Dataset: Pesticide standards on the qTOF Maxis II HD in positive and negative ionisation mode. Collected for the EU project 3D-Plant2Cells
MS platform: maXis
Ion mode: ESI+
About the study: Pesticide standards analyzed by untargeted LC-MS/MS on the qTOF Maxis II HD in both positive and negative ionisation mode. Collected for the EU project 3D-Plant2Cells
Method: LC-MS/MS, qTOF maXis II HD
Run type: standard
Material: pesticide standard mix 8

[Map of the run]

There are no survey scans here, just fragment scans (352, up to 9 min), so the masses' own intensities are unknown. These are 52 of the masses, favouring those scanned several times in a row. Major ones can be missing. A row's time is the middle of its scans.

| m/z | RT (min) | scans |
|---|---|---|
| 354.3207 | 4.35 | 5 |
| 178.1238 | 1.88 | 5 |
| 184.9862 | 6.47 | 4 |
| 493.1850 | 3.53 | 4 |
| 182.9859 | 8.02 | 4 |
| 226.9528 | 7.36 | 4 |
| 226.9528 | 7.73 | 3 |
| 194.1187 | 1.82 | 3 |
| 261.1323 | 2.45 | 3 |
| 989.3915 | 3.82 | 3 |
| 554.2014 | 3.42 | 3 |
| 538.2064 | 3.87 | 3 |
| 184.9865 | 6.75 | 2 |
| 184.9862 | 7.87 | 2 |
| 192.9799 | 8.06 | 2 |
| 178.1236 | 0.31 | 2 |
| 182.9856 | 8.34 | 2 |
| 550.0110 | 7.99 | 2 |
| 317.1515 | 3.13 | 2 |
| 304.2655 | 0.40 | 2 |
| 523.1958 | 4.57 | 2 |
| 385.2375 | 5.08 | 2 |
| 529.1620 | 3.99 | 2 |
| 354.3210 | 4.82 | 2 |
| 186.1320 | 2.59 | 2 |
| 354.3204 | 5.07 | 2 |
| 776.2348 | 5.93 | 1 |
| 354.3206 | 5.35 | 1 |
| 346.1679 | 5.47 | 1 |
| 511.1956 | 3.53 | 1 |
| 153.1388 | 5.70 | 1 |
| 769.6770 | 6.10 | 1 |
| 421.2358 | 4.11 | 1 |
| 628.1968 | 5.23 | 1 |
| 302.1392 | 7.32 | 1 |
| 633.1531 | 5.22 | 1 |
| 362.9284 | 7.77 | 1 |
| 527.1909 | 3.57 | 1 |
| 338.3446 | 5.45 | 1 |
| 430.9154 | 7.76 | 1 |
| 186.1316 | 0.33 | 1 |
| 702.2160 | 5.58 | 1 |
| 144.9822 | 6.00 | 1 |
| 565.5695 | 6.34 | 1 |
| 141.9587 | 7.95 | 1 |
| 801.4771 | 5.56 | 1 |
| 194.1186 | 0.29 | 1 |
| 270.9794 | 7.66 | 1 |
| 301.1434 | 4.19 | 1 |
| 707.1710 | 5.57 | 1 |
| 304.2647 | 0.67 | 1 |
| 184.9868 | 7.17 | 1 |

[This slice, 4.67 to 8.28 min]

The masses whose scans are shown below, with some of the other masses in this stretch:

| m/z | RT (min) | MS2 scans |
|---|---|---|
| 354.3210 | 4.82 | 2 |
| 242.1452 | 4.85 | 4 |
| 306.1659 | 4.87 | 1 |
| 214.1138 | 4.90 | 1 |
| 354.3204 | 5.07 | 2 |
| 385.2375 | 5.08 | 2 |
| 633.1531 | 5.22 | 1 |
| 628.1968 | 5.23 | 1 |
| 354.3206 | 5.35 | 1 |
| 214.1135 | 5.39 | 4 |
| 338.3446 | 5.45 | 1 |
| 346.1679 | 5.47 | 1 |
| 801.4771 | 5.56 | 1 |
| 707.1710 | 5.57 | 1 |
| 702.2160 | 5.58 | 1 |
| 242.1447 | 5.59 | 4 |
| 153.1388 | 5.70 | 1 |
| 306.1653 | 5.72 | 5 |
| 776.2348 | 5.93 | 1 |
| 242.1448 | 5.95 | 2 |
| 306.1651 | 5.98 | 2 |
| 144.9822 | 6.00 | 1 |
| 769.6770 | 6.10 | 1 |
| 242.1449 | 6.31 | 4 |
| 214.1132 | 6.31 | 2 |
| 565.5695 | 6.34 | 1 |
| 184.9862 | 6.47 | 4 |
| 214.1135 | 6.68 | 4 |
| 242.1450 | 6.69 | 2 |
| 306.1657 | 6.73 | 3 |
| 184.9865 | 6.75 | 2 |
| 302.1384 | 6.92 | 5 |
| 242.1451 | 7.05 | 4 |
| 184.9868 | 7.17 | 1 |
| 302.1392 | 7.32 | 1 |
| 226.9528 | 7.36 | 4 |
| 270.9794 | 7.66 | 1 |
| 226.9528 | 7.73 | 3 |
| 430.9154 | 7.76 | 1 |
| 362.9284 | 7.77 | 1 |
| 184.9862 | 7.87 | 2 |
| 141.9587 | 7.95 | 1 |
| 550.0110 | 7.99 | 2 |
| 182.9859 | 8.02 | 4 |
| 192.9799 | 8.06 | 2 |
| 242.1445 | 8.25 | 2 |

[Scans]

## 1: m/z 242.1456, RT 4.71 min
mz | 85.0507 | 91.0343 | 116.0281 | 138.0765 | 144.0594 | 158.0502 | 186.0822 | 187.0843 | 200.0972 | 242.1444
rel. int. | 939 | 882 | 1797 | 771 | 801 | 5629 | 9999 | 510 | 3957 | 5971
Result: [M+H]+ of C10H19N5S; best candidate, uncertain: Terbutryn, CCNc1nc(NC(C)(C)C)nc(SC)n1. (p = 0.69). Likely class: Triazines.
Chance of each structure for C10H19N5S [M+H]+: Terbutryn, CCNc1nc(NC(C)(C)C)nc(SC)n1: 0.69 | Prometryn, CSc1nc(NC(C)C)nc(NC(C)C)n1: 0.19 | something else: 0.12
Peaks: 116.0281 C3H6N3S+ | 144.0594 C5H10N3S+ | 186.0822 C6H12N5S+ | 200.0972 C7H14N5S+ | 242.1444 C10H20N5S+ (precursor)

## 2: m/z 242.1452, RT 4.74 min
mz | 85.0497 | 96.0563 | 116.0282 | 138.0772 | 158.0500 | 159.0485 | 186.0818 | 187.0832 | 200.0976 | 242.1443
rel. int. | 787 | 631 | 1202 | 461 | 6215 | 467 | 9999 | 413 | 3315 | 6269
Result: [M+H]+ of C10H19N5S; best candidate, uncertain: Terbutryn, CCNc1nc(NC(C)(C)C)nc(SC)n1. (p = 0.69). Likely class: Triazines.
Chance of each structure for C10H19N5S [M+H]+: Terbutryn, CCNc1nc(NC(C)(C)C)nc(SC)n1: 0.69 | Prometryn, CSc1nc(NC(C)C)nc(NC(C)C)n1: 0.19 | something else: 0.12
Peaks: 96.0563 C4H6N3+ | 116.0282 C3H6N3S+ | 138.0772 C5H8N5+ | 186.0818 C6H12N5S+ | 200.0976 C7H14N5S+ | 242.1443 C10H20N5S+ (precursor)

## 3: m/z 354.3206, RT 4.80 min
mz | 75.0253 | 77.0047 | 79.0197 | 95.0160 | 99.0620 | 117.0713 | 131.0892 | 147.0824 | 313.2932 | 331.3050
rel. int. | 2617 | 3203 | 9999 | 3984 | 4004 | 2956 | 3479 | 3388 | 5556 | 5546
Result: No annotation.

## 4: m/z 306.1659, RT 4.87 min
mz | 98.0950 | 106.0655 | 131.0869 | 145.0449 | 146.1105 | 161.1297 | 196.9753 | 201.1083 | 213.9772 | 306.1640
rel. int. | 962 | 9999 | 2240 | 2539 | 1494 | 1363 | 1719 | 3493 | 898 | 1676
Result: Fragments with one fitting formula: 131.0869 C10H11+, 106.0655 C7H8N+.

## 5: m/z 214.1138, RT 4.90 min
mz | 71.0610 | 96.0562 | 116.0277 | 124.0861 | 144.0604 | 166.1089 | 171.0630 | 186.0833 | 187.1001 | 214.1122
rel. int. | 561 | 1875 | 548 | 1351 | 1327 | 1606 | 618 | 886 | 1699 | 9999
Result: Mass differences fit CH4S to 166.1089. Fragments with one fitting formula: 71.0610 C3H7N2+.

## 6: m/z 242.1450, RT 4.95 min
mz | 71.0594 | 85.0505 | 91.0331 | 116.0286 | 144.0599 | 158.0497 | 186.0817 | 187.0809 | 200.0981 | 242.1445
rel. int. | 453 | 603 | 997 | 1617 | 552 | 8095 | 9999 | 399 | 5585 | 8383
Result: [M+H]+ of C10H19N5S; best candidate, uncertain: Terbutryn, CCNc1nc(NC(C)(C)C)nc(SC)n1. (p = 0.69). Likely class: Triazines.
Chance of each structure for C10H19N5S [M+H]+: Terbutryn, CCNc1nc(NC(C)(C)C)nc(SC)n1: 0.69 | Prometryn, CSc1nc(NC(C)C)nc(NC(C)C)n1: 0.19 | something else: 0.12
Peaks: 91.0331 C2H7N2S+ | 116.0286 C3H6N3S+ | 144.0599 C5H10N3S+ | 186.0817 C6H12N5S+ | 200.0981 C7H14N5S+ | 242.1445 C10H20N5S+ (precursor)

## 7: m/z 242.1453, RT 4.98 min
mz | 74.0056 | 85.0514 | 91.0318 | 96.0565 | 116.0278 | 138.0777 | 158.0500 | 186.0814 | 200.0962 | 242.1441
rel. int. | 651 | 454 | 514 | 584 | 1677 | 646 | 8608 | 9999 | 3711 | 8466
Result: [M+H]+ of C10H19N5S; best candidate, uncertain: Terbutryn, CCNc1nc(NC(C)(C)C)nc(SC)n1. (p = 0.69). Likely class: Triazines.
Chance of each structure for C10H19N5S [M+H]+: Terbutryn, CCNc1nc(NC(C)(C)C)nc(SC)n1: 0.69 | Prometryn, CSc1nc(NC(C)C)nc(NC(C)C)n1: 0.19 | something else: 0.12
Peaks: 74.0056 C2H4NS+ | 91.0318 C2H7N2S+ | 96.0565 C4H6N3+ | 116.0278 C3H6N3S+ | 138.0777 C5H8N5+ | 186.0814 C6H12N5S+ | 200.0962 C7H14N5S+ | 242.1441 C10H20N5S+ (precursor)

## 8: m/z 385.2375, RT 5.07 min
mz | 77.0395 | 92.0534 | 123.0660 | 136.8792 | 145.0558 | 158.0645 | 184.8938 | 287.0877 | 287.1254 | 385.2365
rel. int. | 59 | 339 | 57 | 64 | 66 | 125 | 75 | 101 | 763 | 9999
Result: C22H34NaO4+; most likely C22H34O4 as [M+Na]+. No structure assigned. (p = 0.70). Likely class: Benzene and substituted derivatives.
Chance of each structure for C22H34O4 [M+Na]+: Diheptyl phthalate, CCCCCCCOC(=O)c1ccccc1C(=O)OCCCCCCC: 0.46 | bis(3-methylhexyl) benzene-1,2-dicarboxylate, CCCC(C)CCOC(=O)c1ccccc1C(=O)OCCC(C)CCC: 0.08 | Diisoheptyl phthalate, CC(C)CCCCOC(=O)c1ccccc1C(=O)OCCCCC(C)C: 0.08 | something else: 0.38
Peaks: 77.0395 C6H5+ | 123.0660 C4H11O4+ | 287.1254 C15H20NaO4+ | 385.2365 C22H34NaO4+ (precursor)

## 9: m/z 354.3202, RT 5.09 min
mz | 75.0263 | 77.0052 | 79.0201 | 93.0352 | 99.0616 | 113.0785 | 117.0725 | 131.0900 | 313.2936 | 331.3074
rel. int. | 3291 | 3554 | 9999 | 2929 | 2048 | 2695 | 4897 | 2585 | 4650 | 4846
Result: Unknown.

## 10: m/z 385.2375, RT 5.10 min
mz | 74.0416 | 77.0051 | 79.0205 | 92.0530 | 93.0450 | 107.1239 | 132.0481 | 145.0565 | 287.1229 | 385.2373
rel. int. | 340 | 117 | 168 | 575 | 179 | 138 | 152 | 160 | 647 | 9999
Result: Ion formula C22H34NaO4+; adduct and structure open. This scan alone may not settle the call.

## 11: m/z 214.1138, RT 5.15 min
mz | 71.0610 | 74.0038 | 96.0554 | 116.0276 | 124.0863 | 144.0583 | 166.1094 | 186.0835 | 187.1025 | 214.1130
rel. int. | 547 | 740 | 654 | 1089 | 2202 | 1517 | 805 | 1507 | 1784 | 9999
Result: Tentative composition C8H16N5S+. The call may need more than this one scan. (p = 0.54).
Chance of each structure for C8H15N5S [M+H]+: Simetryn, CCNc1nc(NCC)nc(SC)n1: 0.41 | something else: 0.59
Peaks: 71.0610 C3H7N2+ | 96.0554 C4H6N3+ | 116.0276 C3H6N3S+ | 124.0863 C6H10N3+ | 166.1094 C7H12N5+ | 187.1025 C7H15N4S+ | 214.1130 C8H16N5S+ (precursor)

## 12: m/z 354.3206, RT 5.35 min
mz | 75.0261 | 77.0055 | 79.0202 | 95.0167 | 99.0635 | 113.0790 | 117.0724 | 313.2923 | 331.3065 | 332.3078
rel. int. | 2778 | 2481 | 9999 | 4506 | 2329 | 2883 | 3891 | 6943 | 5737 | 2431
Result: Unassigned.

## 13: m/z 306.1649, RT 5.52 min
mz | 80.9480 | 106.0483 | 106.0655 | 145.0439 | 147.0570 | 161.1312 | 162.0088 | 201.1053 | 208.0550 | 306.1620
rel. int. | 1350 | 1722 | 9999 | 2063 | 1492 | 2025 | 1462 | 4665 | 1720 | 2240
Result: Fragments with one fitting formula: 106.0655 C7H8N+. Ranked ion formulas (unconfirmed): C16H24N3OS+, score 0.11. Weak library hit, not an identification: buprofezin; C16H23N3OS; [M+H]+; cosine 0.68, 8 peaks.

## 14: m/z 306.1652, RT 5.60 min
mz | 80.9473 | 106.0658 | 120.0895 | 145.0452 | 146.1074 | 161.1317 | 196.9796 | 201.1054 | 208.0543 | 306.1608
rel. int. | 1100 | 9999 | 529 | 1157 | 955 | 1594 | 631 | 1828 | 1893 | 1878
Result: Fragments with one fitting formula: 106.0658 C7H8N+. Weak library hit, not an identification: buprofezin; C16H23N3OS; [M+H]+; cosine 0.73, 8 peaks.

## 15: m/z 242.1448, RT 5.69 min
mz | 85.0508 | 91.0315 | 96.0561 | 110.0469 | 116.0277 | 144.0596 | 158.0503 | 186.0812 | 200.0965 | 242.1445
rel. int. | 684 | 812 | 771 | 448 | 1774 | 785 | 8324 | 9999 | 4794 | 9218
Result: [M+H]+ of C10H19N5S; best candidate, uncertain: Terbutryn, CCNc1nc(NC(C)(C)C)nc(SC)n1. (p = 0.69). Likely class: Triazines.
Chance of each structure for C10H19N5S [M+H]+: Terbutryn, CCNc1nc(NC(C)(C)C)nc(SC)n1: 0.69 | Prometryn, CSc1nc(NC(C)C)nc(NC(C)C)n1: 0.19 | something else: 0.12
Peaks: 96.0561 C4H6N3+ | 116.0277 C3H6N3S+ | 144.0596 C5H10N3S+ | 186.0812 C6H12N5S+ | 200.0965 C7H14N5S+ | 242.1445 C10H20N5S+ (precursor)

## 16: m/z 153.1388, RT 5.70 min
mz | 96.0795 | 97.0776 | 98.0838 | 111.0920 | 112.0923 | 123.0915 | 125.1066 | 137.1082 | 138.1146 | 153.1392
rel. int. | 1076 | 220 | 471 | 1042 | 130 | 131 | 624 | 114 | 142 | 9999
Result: Mass differences fit C2H4 to 125.1066, C3H6 to 111.0920. Fragments with one fitting formula: 137.1082 C8H13N2+, 123.0915 C7H11N2+, 111.0920 C6H11N2+.

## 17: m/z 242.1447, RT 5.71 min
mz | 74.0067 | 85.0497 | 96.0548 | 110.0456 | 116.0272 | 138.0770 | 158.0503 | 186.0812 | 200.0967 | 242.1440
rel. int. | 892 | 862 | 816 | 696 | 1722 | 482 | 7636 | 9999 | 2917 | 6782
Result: [M+H]+ of C10H19N5S; best candidate, uncertain: Terbutryn, CCNc1nc(NC(C)(C)C)nc(SC)n1. (p = 0.69). Likely class: Triazines.
Chance of each structure for C10H19N5S [M+H]+: Terbutryn, CCNc1nc(NC(C)(C)C)nc(SC)n1: 0.69 | Prometryn, CSc1nc(NC(C)C)nc(NC(C)C)n1: 0.19 | something else: 0.12
Peaks: 74.0067 C2H4NS+ | 96.0548 C4H6N3+ | 116.0272 C3H6N3S+ | 138.0770 C5H8N5+ | 186.0812 C6H12N5S+ | 200.0967 C7H14N5S+ | 242.1440 C10H20N5S+ (precursor)

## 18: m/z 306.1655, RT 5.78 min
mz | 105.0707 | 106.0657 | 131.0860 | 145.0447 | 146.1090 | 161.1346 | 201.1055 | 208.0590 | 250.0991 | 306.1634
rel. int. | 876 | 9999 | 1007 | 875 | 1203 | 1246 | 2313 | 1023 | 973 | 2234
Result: Fragments with one fitting formula: 131.0860 C10H11+, 106.0657 C7H8N+, 105.0707 C8H9+. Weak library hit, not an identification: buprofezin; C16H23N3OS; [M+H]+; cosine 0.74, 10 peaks.

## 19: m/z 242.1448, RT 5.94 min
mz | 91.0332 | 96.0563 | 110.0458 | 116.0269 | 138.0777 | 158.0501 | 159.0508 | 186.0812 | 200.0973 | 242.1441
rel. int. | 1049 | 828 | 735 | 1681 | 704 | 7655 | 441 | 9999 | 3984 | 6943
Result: [M+H]+ of C10H19N5S; best candidate, uncertain: Terbutryn, CCNc1nc(NC(C)(C)C)nc(SC)n1. (p = 0.69). Likely class: Triazines.
Chance of each structure for C10H19N5S [M+H]+: Terbutryn, CCNc1nc(NC(C)(C)C)nc(SC)n1: 0.69 | Prometryn, CSc1nc(NC(C)C)nc(NC(C)C)n1: 0.19 | something else: 0.12
Peaks: 91.0332 C2H7N2S+ | 96.0563 C4H6N3+ | 116.0269 C3H6N3S+ | 138.0777 C5H8N5+ | 186.0812 C6H12N5S+ | 200.0973 C7H14N5S+ | 242.1441 C10H20N5S+ (precursor)

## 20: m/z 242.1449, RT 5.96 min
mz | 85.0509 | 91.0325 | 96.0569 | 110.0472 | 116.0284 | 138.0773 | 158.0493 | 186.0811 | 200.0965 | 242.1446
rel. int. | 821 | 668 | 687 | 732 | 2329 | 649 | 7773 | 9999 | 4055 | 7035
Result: [M+H]+ of C10H19N5S; best candidate, uncertain: Terbutryn, CCNc1nc(NC(C)(C)C)nc(SC)n1. (p = 0.69). Likely class: Triazines.
Chance of each structure for C10H19N5S [M+H]+: Terbutryn, CCNc1nc(NC(C)(C)C)nc(SC)n1: 0.69 | Prometryn, CSc1nc(NC(C)C)nc(NC(C)C)n1: 0.19 | something else: 0.12
Peaks: 91.0325 C2H7N2S+ | 96.0569 C4H6N3+ | 116.0284 C3H6N3S+ | 138.0773 C5H8N5+ | 186.0811 C6H12N5S+ | 200.0965 C7H14N5S+ | 242.1446 C10H20N5S+ (precursor)

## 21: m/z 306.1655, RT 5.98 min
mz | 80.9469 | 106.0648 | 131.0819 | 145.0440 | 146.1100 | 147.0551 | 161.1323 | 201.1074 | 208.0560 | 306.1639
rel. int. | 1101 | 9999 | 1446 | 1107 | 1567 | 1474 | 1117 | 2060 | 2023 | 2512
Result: Fragments with one fitting formula: 161.1323 C12H17+, 106.0648 C7H8N+. Ranked ion formulas (unconfirmed): C16H24N3OS+, score 0.10. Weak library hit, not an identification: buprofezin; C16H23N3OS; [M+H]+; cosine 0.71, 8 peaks.

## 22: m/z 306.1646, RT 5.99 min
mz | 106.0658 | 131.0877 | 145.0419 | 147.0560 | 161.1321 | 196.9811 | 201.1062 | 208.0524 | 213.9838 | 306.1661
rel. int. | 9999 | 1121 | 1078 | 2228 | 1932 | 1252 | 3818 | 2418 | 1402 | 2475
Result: Fragments with one fitting formula: 106.0658 C7H8N+. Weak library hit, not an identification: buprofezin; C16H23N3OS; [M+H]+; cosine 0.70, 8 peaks.

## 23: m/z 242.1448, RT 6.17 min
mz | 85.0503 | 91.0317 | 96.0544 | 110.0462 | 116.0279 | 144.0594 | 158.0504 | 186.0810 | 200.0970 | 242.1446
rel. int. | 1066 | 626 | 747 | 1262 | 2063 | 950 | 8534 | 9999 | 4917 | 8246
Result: [M+H]+ of C10H19N5S; best candidate, uncertain: Terbutryn, CCNc1nc(NC(C)(C)C)nc(SC)n1. (p = 0.69).
Chance of each structure for C10H19N5S [M+H]+: Terbutryn, CCNc1nc(NC(C)(C)C)nc(SC)n1: 0.69 | Prometryn, CSc1nc(NC(C)C)nc(NC(C)C)n1: 0.19 | something else: 0.12
Peaks: 91.0317 C2H7N2S+ | 116.0279 C3H6N3S+ | 144.0594 C5H10N3S+ | 186.0810 C6H12N5S+ | 200.0970 C7H14N5S+ | 242.1446 C10H20N5S+ (precursor)

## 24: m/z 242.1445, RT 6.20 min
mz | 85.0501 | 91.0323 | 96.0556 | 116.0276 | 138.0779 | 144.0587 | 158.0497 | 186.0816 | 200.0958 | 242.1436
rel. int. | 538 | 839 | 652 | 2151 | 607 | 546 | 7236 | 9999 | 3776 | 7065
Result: [M+H]+ of C10H19N5S; best candidate, uncertain: Terbutryn, CCNc1nc(NC(C)(C)C)nc(SC)n1. (p = 0.69). Likely class: Triazines.
Chance of each structure for C10H19N5S [M+H]+: Terbutryn, CCNc1nc(NC(C)(C)C)nc(SC)n1: 0.69 | Prometryn, CSc1nc(NC(C)C)nc(NC(C)C)n1: 0.19 | something else: 0.12
Peaks: 91.0323 C2H7N2S+ | 96.0556 C4H6N3+ | 116.0276 C3H6N3S+ | 138.0779 C5H8N5+ | 144.0587 C5H10N3S+ | 186.0816 C6H12N5S+ | 200.0958 C7H14N5S+ | 242.1436 C10H20N5S+ (precursor)

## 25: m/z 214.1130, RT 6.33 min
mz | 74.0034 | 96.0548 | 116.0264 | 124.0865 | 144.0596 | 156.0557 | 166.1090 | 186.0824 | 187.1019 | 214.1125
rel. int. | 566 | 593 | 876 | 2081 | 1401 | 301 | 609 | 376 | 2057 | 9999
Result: Likely Simetryn, CCNc1nc(NCC)nc(SC)n1 (C8H15N5S, [M+H]+). (p = 0.90). Likely class: Triazines.
Chance of each structure for C8H15N5S [M+H]+: Simetryn, CCNc1nc(NCC)nc(SC)n1: 0.90 | something else: 0.10
Peaks: 124.0865 C6H10N3+ | 144.0596 C5H10N3S+ | 166.1090 C7H12N5+ | 186.0824 C6H12N5S+ | 187.1019 C7H15N4S+ | 214.1125 C8H16N5S+ (precursor)

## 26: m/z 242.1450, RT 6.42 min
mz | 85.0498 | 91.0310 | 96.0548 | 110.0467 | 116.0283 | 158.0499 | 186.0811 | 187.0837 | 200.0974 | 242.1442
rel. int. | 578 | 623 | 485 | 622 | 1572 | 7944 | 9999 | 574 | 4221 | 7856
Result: [M+H]+ of C10H19N5S; best candidate, uncertain: Terbutryn, CCNc1nc(NC(C)(C)C)nc(SC)n1. (p = 0.69). Likely class: Triazines.
Chance of each structure for C10H19N5S [M+H]+: Terbutryn, CCNc1nc(NC(C)(C)C)nc(SC)n1: 0.69 | Prometryn, CSc1nc(NC(C)C)nc(NC(C)C)n1: 0.19 | something else: 0.12
Peaks: 96.0548 C4H6N3+ | 116.0283 C3H6N3S+ | 186.0811 C6H12N5S+ | 200.0974 C7H14N5S+ | 242.1442 C10H20N5S+ (precursor)

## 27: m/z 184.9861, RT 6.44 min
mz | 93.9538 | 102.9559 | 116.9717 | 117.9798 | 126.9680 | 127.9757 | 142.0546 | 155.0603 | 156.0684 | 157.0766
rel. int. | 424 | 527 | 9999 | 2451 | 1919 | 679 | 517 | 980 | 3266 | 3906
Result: Reads as inorganic or metal-containing ion. (p = 0.80)

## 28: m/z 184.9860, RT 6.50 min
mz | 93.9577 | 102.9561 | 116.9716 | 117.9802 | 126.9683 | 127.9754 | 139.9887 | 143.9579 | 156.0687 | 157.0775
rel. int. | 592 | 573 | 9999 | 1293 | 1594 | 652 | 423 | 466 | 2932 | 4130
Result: Reads as inorganic or metal-containing ion. (p = 0.80)

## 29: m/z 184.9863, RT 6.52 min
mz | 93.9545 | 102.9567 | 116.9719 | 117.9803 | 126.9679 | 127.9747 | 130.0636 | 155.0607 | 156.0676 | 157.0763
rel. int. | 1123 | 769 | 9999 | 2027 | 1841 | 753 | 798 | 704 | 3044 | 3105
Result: Reads as inorganic or metal-containing ion. (p = 0.80)

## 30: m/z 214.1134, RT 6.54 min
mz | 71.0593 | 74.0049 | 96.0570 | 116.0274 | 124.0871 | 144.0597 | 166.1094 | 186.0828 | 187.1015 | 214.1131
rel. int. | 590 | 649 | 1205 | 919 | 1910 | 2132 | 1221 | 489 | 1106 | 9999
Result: Mass differences fit HCN to 187.1015, CH4S to 166.1094. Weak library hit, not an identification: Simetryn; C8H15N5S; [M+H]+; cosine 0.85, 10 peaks.

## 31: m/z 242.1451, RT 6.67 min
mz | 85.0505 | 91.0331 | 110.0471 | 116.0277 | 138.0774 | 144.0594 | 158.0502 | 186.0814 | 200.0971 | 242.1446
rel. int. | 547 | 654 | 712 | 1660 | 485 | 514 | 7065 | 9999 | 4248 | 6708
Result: [M+H]+ of C10H19N5S; best candidate, uncertain: Terbutryn, CCNc1nc(NC(C)(C)C)nc(SC)n1. (p = 0.69). Likely class: Triazines.
Chance of each structure for C10H19N5S [M+H]+: Terbutryn, CCNc1nc(NC(C)(C)C)nc(SC)n1: 0.69 | Prometryn, CSc1nc(NC(C)C)nc(NC(C)C)n1: 0.19 | something else: 0.12
Peaks: 91.0331 C2H7N2S+ | 116.0277 C3H6N3S+ | 138.0774 C5H8N5+ | 144.0594 C5H10N3S+ | 186.0814 C6H12N5S+ | 200.0971 C7H14N5S+ | 242.1446 C10H20N5S+ (precursor)

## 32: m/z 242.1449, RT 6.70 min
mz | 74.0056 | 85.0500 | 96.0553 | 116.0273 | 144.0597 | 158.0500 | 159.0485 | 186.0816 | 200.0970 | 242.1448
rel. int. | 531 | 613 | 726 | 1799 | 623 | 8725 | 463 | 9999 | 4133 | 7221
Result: [M+H]+ of C10H19N5S; best candidate, uncertain: Terbutryn, CCNc1nc(NC(C)(C)C)nc(SC)n1. (p = 0.69). Likely class: Triazines.
Chance of each structure for C10H19N5S [M+H]+: Terbutryn, CCNc1nc(NC(C)(C)C)nc(SC)n1: 0.69 | Prometryn, CSc1nc(NC(C)C)nc(NC(C)C)n1: 0.19 | something else: 0.12
Peaks: 74.0056 C2H4NS+ | 96.0553 C4H6N3+ | 116.0273 C3H6N3S+ | 144.0597 C5H10N3S+ | 186.0816 C6H12N5S+ | 200.0970 C7H14N5S+ | 242.1448 C10H20N5S+ (precursor)

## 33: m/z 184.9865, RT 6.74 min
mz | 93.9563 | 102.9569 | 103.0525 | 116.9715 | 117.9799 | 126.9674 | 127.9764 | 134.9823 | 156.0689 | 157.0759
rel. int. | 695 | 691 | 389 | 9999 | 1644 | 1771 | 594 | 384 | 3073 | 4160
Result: Reads as inorganic or metal-containing ion. (p = 0.80)

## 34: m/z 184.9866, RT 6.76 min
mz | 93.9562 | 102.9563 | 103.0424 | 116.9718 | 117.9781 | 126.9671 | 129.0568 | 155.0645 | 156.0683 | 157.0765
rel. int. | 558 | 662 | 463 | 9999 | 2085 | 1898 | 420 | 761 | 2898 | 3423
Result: Reads as inorganic or metal-containing ion. (p = 0.80)

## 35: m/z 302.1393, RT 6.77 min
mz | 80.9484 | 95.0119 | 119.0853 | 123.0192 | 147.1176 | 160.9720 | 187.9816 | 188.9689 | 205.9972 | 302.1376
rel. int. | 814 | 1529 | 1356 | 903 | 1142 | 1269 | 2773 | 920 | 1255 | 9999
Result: Tentative composition C17H20NO4+.

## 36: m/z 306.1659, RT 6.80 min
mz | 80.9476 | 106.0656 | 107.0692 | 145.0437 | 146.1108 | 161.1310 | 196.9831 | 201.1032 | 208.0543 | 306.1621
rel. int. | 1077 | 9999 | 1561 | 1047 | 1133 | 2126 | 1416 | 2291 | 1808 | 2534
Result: Fragments with one fitting formula: 106.0656 C7H8N+.

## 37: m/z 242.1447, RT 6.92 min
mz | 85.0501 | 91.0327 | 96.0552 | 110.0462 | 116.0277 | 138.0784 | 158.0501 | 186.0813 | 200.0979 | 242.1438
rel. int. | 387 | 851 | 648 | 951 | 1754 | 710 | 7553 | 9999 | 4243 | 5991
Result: [M+H]+ of C10H19N5S; best candidate, uncertain: Terbutryn, CCNc1nc(NC(C)(C)C)nc(SC)n1. (p = 0.69). Likely class: Triazines.
Chance of each structure for C10H19N5S [M+H]+: Terbutryn, CCNc1nc(NC(C)(C)C)nc(SC)n1: 0.69 | Prometryn, CSc1nc(NC(C)C)nc(NC(C)C)n1: 0.19 | something else: 0.12
Peaks: 91.0327 C2H7N2S+ | 96.0552 C4H6N3+ | 116.0277 C3H6N3S+ | 138.0784 C5H8N5+ | 186.0813 C6H12N5S+ | 200.0979 C7H14N5S+ | 242.1438 C10H20N5S+ (precursor)

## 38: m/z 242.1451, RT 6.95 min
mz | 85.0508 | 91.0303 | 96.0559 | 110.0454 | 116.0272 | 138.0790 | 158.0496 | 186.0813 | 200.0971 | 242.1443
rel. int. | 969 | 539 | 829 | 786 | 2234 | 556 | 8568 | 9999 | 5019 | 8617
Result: [M+H]+ of C10H19N5S; best candidate, uncertain: Terbutryn, CCNc1nc(NC(C)(C)C)nc(SC)n1. (p = 0.69). Likely class: Triazines.
Chance of each structure for C10H19N5S [M+H]+: Terbutryn, CCNc1nc(NC(C)(C)C)nc(SC)n1: 0.69 | Prometryn, CSc1nc(NC(C)C)nc(NC(C)C)n1: 0.19 | something else: 0.12
Peaks: 91.0303 C5H3N2+ | 96.0559 C4H6N3+ | 116.0272 C3H6N3S+ | 186.0813 C6H12N5S+ | 200.0971 C7H14N5S+ | 242.1443 C10H20N5S+ (precursor)

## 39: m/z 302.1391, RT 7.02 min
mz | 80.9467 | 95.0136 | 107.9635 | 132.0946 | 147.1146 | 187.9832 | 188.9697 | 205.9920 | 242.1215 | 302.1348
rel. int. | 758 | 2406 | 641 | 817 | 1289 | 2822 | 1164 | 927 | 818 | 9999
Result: Fragments with one fitting formula: 95.0136 C5H3O2+.

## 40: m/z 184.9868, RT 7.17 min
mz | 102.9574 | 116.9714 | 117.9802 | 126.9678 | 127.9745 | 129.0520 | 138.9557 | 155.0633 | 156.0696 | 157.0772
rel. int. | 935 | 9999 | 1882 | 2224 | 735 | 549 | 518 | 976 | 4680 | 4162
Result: Reads as inorganic or metal-containing ion. (p = 0.80)

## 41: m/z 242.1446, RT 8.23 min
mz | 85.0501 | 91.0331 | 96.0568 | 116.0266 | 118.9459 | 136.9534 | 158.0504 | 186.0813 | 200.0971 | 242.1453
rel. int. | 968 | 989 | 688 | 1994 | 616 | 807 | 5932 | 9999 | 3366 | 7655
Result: [M+H]+ of C10H19N5S; best candidate, uncertain: Terbutryn, CCNc1nc(NC(C)(C)C)nc(SC)n1. (p = 0.67). Likely class: Triazines.
Chance of each structure for C10H19N5S [M+H]+: Terbutryn, CCNc1nc(NC(C)(C)C)nc(SC)n1: 0.67 | Prometryn, CSc1nc(NC(C)C)nc(NC(C)C)n1: 0.19 | something else: 0.14
Peaks: 91.0331 C2H7N2S+ | 96.0568 C4H6N3+ | 186.0813 C6H12N5S+ | 200.0971 C7H14N5S+ | 242.1453 C10H20N5S+ (precursor)

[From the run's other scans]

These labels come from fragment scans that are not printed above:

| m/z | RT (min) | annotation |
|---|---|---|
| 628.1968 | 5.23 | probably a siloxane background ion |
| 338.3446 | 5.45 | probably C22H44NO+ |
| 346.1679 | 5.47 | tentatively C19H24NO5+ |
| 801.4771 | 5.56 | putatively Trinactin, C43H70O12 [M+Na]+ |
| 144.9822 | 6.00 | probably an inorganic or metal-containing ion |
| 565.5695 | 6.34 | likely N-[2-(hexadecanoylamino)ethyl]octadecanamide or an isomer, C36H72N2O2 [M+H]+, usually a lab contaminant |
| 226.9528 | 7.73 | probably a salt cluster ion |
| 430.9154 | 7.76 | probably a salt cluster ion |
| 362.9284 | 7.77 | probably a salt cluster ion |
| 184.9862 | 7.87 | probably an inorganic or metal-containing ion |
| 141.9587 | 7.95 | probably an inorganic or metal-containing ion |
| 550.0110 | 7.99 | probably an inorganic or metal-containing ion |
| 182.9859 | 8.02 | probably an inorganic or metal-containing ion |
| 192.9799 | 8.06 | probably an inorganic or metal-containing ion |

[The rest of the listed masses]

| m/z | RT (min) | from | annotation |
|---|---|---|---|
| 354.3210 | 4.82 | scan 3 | unknown |
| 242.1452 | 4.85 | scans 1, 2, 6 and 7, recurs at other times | tentatively Terbutryn, C10H19N5S [M+H]+ (perhaps background, or a peak's tail) |
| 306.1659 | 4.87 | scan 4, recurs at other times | unknown (perhaps background, or a peak's tail) |
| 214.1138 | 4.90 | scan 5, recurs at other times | unknown (perhaps background, or a peak's tail) |
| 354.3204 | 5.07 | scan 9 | unknown |
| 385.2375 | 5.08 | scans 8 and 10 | probably C22H34O4 [M+Na]+ |
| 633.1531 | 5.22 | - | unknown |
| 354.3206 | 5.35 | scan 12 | unknown |
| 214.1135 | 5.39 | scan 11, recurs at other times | tentatively C8H16N5S+ (perhaps background, or a peak's tail) |
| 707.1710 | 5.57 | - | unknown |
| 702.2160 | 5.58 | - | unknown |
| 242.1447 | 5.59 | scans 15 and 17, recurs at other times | tentatively Terbutryn, C10H19N5S [M+H]+ (perhaps background, or a peak's tail) |
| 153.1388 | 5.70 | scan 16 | unknown |
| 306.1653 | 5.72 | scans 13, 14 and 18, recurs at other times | unknown (perhaps background, or a peak's tail) |
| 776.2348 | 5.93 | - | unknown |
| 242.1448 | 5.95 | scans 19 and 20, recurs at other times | tentatively Terbutryn, C10H19N5S [M+H]+ (perhaps background, or a peak's tail) |
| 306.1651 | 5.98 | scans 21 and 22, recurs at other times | unknown (perhaps background, or a peak's tail) |
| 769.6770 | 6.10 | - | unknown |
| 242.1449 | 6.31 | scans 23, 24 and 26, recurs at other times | tentatively Terbutryn, C10H19N5S [M+H]+ (perhaps background, or a peak's tail) |
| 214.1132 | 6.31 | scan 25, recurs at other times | likely Simetryn, C8H15N5S [M+H]+ (perhaps background, or a peak's tail) |
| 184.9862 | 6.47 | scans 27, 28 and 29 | probably an inorganic or metal-containing ion |
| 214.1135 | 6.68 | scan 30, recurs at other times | unknown (perhaps background, or a peak's tail) |
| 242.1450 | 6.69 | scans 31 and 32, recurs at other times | tentatively Terbutryn, C10H19N5S [M+H]+ (perhaps background, or a peak's tail) |
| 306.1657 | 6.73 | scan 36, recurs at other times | unknown (perhaps background, or a peak's tail) |
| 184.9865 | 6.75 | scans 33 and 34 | probably an inorganic or metal-containing ion |
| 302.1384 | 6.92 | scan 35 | tentatively C17H20NO4+ |
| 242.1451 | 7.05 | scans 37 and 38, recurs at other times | tentatively Terbutryn, C10H19N5S [M+H]+ (perhaps background, or a peak's tail) |
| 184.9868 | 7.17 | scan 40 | probably an inorganic or metal-containing ion |
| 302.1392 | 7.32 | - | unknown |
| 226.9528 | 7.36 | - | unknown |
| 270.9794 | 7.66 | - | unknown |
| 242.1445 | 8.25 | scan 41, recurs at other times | tentatively Terbutryn, C10H19N5S [M+H]+ (perhaps background, or a peak's tail) |